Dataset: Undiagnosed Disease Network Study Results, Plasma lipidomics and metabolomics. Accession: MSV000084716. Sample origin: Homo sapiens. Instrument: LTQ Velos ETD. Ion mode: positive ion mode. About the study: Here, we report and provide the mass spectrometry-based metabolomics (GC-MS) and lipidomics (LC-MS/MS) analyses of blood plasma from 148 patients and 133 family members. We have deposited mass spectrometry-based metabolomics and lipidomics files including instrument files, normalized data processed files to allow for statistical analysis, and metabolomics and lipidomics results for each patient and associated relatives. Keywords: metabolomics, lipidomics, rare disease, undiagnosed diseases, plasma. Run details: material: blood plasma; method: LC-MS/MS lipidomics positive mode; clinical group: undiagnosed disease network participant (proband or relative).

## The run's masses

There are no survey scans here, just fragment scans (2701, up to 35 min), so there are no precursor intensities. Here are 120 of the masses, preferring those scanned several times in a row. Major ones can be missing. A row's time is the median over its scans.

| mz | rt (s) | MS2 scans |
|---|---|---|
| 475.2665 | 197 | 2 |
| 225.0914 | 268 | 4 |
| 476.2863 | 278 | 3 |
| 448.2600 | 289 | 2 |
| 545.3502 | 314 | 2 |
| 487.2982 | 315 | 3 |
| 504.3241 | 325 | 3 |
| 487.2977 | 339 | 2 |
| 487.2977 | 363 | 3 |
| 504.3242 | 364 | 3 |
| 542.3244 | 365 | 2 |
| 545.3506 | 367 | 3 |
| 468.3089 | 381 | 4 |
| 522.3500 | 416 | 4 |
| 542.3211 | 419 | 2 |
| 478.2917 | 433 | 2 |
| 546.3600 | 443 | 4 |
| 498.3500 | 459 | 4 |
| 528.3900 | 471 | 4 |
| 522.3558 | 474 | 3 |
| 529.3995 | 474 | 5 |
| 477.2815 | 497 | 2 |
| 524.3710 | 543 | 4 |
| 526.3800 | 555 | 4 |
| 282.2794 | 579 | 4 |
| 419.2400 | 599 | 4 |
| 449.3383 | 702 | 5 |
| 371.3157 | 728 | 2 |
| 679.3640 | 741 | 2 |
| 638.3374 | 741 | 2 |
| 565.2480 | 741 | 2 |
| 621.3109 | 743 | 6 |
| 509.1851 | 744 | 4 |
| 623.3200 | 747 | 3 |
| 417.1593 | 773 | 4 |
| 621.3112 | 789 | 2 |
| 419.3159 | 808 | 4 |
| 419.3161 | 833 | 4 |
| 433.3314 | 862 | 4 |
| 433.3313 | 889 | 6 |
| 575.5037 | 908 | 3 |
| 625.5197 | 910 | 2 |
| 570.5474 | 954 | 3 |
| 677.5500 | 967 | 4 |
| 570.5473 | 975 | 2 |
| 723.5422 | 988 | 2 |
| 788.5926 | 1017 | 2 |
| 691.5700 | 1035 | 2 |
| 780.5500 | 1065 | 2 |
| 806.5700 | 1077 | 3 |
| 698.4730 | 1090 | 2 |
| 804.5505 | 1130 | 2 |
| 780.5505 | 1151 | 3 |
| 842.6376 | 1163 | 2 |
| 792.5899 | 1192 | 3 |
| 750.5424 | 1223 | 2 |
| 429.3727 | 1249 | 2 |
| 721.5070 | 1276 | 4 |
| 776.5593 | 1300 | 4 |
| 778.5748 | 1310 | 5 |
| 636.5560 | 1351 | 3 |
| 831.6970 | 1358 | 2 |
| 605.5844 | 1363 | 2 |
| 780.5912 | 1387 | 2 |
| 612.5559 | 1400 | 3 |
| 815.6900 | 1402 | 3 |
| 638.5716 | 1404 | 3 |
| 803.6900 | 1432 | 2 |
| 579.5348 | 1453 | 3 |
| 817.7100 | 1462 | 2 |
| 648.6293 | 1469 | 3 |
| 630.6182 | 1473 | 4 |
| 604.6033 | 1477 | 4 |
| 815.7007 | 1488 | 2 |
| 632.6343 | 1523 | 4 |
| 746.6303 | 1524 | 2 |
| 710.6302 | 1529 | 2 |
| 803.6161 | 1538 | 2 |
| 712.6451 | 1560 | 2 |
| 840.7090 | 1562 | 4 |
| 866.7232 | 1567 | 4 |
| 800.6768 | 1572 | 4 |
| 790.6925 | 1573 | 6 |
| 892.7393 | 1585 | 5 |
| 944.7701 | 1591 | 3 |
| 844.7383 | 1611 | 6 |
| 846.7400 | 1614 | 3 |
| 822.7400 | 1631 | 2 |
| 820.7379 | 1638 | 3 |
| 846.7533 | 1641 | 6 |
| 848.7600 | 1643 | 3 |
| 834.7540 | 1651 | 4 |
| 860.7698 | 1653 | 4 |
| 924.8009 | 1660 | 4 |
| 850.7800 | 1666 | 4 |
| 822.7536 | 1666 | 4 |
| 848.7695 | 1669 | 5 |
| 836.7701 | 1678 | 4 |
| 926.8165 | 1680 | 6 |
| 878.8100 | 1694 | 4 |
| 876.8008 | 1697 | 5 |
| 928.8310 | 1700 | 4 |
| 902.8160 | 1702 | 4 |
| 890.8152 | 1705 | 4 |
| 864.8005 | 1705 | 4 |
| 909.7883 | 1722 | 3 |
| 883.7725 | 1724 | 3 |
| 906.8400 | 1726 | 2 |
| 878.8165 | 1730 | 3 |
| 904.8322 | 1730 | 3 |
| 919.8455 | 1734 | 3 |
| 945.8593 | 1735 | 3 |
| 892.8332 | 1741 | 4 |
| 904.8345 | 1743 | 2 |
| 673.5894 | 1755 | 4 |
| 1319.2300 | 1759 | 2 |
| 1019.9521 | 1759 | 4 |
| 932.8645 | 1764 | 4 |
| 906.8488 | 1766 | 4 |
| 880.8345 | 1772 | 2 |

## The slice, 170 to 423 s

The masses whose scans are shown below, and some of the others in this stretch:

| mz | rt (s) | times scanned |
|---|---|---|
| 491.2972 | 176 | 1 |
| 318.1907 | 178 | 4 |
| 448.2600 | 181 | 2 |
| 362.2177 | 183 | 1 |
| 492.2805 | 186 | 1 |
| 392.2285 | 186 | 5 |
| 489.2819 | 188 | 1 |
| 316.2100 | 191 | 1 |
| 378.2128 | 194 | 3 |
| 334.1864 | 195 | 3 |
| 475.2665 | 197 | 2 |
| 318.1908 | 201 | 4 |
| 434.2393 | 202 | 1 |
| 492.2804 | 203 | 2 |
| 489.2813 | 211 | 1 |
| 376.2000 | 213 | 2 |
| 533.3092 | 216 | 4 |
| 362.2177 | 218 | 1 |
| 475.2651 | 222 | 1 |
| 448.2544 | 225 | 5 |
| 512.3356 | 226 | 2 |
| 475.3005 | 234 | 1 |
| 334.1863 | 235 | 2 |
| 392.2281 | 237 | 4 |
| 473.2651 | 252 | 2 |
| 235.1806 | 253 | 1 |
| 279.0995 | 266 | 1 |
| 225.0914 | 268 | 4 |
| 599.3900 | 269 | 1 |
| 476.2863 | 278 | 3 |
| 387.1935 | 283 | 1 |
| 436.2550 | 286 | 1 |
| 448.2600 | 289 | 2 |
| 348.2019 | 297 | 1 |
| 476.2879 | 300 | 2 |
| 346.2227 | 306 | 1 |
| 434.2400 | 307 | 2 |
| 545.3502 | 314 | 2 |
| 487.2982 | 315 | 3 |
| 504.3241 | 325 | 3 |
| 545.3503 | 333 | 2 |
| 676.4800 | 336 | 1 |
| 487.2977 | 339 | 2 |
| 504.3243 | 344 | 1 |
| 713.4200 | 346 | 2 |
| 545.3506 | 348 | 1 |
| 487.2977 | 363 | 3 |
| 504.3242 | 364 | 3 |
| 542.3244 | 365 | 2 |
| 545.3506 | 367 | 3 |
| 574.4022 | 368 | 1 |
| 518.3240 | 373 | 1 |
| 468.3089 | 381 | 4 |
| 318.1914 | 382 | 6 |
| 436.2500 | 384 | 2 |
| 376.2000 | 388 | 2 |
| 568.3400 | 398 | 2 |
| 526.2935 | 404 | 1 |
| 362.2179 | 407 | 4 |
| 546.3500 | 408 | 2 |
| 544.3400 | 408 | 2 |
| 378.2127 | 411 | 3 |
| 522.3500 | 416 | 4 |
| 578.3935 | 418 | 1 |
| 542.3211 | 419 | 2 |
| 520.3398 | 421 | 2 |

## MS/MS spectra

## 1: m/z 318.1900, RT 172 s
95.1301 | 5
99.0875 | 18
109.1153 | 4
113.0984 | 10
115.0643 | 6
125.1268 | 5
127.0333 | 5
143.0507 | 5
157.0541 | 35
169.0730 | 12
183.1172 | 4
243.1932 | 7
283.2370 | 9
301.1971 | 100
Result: Composition C15H28NO6+; not identified further. This scan alone may not settle the call. Some main peaks are unassigned, so the spectrum may be mixed.

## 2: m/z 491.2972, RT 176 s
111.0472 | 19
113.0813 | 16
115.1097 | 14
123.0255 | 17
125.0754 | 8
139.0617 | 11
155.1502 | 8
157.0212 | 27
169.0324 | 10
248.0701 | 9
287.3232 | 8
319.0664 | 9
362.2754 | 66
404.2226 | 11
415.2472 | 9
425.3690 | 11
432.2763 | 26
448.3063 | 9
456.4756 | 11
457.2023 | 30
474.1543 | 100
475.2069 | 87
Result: Small ions: 139.0617 C5H7N4O+.

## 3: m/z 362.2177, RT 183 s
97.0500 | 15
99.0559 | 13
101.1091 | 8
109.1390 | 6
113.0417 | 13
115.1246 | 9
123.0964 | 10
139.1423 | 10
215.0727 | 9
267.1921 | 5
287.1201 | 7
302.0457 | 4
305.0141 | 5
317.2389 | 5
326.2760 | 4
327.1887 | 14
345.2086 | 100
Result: Tentative composition C17H32NO7+. This scan alone may not settle the call. Some main peaks are unassigned, so the spectrum may be mixed.

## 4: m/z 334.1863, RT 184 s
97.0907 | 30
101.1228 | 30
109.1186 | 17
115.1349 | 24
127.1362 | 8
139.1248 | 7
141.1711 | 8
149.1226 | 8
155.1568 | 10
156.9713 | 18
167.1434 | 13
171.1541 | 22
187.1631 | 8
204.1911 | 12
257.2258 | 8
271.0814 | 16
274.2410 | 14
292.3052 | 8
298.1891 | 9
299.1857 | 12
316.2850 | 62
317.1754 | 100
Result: Composition C15H28NO7+; not identified further. This scan alone may not settle the call. Some main peaks are unassigned, so the spectrum may be mixed.

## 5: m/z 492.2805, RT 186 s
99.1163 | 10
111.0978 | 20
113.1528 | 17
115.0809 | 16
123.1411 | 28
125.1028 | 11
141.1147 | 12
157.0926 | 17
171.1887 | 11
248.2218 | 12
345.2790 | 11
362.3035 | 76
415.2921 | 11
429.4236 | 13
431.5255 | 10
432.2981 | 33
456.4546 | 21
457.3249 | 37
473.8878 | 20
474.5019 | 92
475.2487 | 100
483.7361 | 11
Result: Composition C23H42NO10+; not identified further. This scan alone may not settle the call.

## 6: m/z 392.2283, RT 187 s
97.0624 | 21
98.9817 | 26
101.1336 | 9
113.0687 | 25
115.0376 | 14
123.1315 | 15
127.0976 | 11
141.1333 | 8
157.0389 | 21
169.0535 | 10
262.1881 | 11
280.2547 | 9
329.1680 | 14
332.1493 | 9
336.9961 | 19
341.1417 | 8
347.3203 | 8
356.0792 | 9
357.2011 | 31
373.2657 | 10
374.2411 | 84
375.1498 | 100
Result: Small ions: 127.0976 C5H11N4+.

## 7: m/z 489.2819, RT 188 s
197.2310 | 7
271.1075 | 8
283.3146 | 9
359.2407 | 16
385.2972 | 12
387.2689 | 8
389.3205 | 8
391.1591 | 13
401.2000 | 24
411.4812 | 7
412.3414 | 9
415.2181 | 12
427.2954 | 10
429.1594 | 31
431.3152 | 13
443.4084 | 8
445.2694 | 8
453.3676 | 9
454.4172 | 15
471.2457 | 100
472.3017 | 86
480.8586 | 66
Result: Tentative composition C26H42NaO7+. This scan alone may not settle the call.

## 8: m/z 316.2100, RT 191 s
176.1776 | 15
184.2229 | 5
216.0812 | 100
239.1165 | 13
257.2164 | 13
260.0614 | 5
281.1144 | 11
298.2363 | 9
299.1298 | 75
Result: Tentative composition C16H30NO5+. This scan alone may not settle the call.

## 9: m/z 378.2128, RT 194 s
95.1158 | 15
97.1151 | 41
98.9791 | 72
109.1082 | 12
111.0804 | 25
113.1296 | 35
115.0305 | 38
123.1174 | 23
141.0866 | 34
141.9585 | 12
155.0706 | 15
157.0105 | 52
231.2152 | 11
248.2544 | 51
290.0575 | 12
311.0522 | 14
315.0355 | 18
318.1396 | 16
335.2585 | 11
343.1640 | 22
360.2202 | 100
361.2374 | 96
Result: Tentative composition C17H32NO8+. This scan alone may not settle the call. Some main peaks are unassigned, so the spectrum may be mixed.

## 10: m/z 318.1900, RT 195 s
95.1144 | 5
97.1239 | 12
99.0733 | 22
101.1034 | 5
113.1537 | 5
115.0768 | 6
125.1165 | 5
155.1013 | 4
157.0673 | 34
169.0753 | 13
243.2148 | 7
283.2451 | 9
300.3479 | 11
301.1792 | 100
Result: Composition C15H28NO6+; not identified further. This scan alone may not settle the call. Some main peaks are unassigned, so the spectrum may be mixed.

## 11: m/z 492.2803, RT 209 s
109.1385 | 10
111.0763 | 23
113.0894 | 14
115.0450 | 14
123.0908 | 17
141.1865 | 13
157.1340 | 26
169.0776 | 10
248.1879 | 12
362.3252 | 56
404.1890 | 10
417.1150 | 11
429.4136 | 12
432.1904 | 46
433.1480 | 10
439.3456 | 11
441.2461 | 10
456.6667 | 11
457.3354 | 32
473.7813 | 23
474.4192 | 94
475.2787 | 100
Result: Composition C23H42NO10+; not identified further. This scan alone may not settle the call.

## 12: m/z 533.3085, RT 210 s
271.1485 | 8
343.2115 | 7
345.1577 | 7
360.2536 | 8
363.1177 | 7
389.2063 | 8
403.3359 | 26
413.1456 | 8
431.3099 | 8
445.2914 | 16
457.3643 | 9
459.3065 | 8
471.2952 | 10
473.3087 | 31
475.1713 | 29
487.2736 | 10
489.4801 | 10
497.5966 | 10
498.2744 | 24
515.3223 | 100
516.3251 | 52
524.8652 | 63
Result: Tentative composition C30H45O8+. This scan alone may not settle the call.

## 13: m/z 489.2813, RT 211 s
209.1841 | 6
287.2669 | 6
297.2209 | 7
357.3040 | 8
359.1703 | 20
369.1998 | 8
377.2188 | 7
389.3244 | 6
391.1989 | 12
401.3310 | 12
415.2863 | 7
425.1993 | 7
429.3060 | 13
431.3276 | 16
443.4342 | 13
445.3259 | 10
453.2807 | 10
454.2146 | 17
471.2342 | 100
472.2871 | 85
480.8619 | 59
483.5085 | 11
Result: Tentative composition C26H42NaO7+. This scan alone may not settle the call.

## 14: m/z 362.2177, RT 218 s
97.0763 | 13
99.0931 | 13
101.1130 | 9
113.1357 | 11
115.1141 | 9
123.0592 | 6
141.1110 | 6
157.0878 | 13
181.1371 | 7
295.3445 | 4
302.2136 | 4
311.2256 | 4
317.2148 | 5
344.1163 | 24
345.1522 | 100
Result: Composition C17H32NO7+; not identified further. This scan alone may not settle the call. Some main peaks are unassigned, so the spectrum may be mixed.

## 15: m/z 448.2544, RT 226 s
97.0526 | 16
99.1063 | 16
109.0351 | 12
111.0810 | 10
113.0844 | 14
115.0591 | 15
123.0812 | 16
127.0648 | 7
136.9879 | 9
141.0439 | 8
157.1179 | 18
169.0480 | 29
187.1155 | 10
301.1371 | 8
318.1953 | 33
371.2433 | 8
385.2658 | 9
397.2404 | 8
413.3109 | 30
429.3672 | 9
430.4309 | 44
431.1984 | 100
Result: Small ions: 123.0812 C8H11O+, 111.0810 C7H11O+.

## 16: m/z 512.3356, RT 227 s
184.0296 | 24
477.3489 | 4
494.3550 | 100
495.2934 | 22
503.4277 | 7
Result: Tentative composition C24H51NO8P+. This scan alone may not settle the call. Some main peaks are unassigned, so the spectrum may be mixed.

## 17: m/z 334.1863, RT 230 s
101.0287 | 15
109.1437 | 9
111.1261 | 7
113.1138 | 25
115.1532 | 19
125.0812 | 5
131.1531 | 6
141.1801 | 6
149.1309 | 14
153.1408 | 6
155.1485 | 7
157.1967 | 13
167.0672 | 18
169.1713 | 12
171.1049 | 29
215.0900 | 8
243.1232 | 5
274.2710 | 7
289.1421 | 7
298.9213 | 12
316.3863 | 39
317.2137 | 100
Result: Composition C15H28NO7+; not identified further. This scan alone may not settle the call. Some main peaks are unassigned, so the spectrum may be mixed.

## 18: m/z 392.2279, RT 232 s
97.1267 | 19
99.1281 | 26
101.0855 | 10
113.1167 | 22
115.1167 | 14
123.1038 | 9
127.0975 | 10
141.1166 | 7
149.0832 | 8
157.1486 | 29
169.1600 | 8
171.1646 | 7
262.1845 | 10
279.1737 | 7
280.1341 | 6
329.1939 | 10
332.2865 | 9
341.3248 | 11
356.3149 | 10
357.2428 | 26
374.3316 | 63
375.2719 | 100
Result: Tentative composition C18H34NO8+. This scan alone may not settle the call. Some main peaks are unassigned, so the spectrum may be mixed.

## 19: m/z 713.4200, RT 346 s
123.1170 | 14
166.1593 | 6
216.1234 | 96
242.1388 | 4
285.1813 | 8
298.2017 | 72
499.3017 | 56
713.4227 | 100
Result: Tentative composition C36H61N2O12+.
Annotated peaks:
123.1170 = C9H15+
166.1593 = C11H20N+
216.1234 = C10H18NO4+
242.1388 = C12H20NO4+
285.1813 = C14H25N2O4+
298.2017 = C16H28NO4+
499.3017 = C25H43N2O8+
713.4227 = C36H61N2O12+ precursor

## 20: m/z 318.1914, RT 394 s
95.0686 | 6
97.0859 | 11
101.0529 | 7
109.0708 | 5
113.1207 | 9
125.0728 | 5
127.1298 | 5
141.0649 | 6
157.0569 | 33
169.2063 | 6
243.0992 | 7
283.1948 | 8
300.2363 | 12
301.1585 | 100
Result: Composition C15H28NO6+; not identified further. This scan alone may not settle the call. Some main peaks are unassigned, so the spectrum may be mixed.

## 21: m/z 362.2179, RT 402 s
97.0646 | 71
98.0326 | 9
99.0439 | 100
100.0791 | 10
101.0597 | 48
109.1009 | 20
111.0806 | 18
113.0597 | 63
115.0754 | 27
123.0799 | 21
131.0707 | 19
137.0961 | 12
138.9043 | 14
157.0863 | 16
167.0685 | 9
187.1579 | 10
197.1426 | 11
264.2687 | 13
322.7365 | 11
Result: Ion C17H32NO7+, likely [M+NH4]+ of C17H28O7; structure open.
Annotated peaks:
97.0646 = C6H9O+
99.0439 = C5H7O2+
101.0597 = C5H9O2+
109.1009 = C8H13+
111.0806 = C7H11O+
113.0597 = C6H9O2+
115.0754 = C6H11O2+
123.0799 = C8H11O+
131.0707 = C6H11O3+
137.0961 = C9H13O+
157.0863 = C8H13O3+

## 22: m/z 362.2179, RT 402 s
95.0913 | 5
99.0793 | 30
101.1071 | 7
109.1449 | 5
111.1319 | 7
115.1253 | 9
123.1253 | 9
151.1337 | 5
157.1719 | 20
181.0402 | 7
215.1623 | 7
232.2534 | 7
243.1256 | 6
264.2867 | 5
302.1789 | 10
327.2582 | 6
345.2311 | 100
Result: Composition C17H32NO7+; not identified further. This scan alone may not settle the call.

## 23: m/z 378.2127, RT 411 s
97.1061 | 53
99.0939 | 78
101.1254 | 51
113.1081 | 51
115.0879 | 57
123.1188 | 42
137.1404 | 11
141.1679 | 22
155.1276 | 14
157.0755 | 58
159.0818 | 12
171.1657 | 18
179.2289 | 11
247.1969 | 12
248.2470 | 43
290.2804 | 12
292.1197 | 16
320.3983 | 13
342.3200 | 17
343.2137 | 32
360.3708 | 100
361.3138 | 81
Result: Tentative composition C17H32NO8+. This scan alone may not settle the call. Some main peaks are unassigned, so the spectrum may be mixed.

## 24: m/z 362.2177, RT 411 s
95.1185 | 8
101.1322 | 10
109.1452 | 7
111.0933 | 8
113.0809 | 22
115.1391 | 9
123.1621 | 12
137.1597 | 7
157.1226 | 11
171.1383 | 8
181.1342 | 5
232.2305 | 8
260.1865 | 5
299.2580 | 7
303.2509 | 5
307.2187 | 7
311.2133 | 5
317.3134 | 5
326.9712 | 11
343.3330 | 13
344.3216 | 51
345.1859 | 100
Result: Composition C17H32NO7+; not identified further. This scan alone may not settle the call.

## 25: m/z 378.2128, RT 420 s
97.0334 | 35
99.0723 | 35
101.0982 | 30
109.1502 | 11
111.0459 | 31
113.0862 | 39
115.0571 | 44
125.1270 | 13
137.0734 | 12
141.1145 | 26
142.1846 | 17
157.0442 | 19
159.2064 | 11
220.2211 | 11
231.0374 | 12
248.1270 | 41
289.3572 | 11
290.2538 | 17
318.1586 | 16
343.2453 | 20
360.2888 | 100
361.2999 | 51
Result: Tentative composition C17H32NO8+. This scan alone may not settle the call.

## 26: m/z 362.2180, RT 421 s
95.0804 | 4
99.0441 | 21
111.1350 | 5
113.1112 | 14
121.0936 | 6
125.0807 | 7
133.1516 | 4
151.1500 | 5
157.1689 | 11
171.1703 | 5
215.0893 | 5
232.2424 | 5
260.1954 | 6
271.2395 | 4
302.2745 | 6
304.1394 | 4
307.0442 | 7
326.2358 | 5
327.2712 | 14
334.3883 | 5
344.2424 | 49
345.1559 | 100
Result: Composition C17H32NO7+; not identified further. This scan alone may not settle the call.

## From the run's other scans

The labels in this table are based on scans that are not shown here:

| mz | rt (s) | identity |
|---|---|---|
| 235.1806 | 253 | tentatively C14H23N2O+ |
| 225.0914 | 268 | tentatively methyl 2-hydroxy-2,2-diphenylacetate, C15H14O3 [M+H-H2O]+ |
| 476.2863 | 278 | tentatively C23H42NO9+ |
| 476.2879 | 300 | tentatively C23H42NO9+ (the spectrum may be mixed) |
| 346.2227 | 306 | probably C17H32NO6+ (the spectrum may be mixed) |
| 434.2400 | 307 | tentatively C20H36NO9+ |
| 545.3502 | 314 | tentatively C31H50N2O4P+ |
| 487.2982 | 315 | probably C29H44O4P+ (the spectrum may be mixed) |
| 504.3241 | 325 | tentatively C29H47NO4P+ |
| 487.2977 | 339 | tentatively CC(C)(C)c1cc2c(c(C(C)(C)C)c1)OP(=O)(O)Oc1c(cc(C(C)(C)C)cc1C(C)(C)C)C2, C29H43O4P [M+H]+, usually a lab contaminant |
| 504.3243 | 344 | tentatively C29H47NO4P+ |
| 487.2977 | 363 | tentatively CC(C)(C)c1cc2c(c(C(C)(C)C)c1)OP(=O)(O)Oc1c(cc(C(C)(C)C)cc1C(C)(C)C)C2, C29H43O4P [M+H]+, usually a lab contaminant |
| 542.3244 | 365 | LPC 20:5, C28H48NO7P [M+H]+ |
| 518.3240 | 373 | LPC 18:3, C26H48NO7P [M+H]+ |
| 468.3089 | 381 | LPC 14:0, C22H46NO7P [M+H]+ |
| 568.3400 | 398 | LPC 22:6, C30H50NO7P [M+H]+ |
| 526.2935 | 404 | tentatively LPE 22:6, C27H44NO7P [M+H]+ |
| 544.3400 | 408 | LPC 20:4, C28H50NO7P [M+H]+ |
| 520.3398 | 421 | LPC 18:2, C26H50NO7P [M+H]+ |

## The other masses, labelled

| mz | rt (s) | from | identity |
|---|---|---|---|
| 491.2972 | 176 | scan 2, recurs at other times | unknown (perhaps background, or a peak's tail) |
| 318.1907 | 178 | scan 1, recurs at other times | probably C15H28NO6+ (the spectrum may be mixed) (perhaps background, or a peak's tail) |
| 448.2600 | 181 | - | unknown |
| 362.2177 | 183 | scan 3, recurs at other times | tentatively C17H32NO7+ (the spectrum may be mixed) (perhaps background, or a peak's tail) |
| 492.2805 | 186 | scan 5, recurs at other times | probably C23H42NO10+ (perhaps background, or a peak's tail) |
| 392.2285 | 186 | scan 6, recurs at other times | unknown (perhaps background, or a peak's tail) |
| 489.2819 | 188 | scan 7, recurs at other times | tentatively C26H42NaO7+ (perhaps background, or a peak's tail) |
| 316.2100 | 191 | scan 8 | tentatively C16H30NO5+ |
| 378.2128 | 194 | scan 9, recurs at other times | tentatively C17H32NO8+ (the spectrum may be mixed) (perhaps background, or a peak's tail) |
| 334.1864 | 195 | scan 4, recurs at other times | probably C15H28NO7+ (the spectrum may be mixed) (perhaps background, or a peak's tail) |
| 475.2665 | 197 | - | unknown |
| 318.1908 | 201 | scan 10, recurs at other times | probably C15H28NO6+ (the spectrum may be mixed) (perhaps background, or a peak's tail) |
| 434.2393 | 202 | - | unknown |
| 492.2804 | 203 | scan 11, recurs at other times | probably C23H42NO10+ (perhaps background, or a peak's tail) |
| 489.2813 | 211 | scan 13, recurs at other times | tentatively C26H42NaO7+ (perhaps background, or a peak's tail) |
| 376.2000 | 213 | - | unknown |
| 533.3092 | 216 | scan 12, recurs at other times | tentatively C30H45O8+ (perhaps background, or a peak's tail) |
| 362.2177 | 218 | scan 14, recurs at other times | probably C17H32NO7+ (the spectrum may be mixed) (perhaps background, or a peak's tail) |
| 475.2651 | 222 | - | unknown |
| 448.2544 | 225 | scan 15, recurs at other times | unknown (perhaps background, or a peak's tail) |
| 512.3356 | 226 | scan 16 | tentatively C24H51NO8P+ (the spectrum may be mixed) |
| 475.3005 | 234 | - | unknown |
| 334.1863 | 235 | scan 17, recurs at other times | probably C15H28NO7+ (the spectrum may be mixed) (perhaps background, or a peak's tail) |
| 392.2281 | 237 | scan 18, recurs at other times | tentatively C18H34NO8+ (the spectrum may be mixed) (perhaps background, or a peak's tail) |
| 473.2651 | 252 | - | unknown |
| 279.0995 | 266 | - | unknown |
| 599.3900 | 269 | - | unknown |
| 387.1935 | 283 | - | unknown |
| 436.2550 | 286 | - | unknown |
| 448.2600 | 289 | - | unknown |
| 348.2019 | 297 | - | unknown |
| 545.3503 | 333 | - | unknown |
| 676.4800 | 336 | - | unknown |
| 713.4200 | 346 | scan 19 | tentatively C36H61N2O12+ |
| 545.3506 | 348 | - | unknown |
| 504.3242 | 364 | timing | probably [M+NH4]+ of the molecule that gives 487.2977 (C29H43O4P), usually a lab contaminant |
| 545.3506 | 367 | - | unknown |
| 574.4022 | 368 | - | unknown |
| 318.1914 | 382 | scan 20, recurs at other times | probably C15H28NO6+ (the spectrum may be mixed) (perhaps background, or a peak's tail) |
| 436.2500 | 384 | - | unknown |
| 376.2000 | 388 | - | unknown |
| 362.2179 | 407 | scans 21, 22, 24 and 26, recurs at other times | probably C17H28O7 [M+NH4]+ (perhaps background, or a peak's tail) |
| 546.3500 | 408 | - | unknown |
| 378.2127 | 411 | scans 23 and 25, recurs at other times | tentatively C17H32NO8+ (the spectrum may be mixed) (perhaps background, or a peak's tail) |
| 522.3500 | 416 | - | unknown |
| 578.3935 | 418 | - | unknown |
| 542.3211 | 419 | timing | probably [M+Na]+ of the molecule that gives 520.3398 (LPC 18:2) |

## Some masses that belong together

- At 363 s, 2 masses probably come from one molecule, tentatively CC(C)(C)c1cc2c(c(C(C)(C)C)c1)OP(=O)(O)Oc1c(cc(C(C)(C)C)cc1C(C)(C)C)C2 (C29H43O4P), usually a lab contaminant: 487.2977 [M+H]+ and 504.3242 [M+NH4]+.
- At 421 s, 2 masses probably come from one molecule, LPC 18:2 (C26H50NO7P): 520.3398 [M+H]+ and 542.3211 [M+Na]+.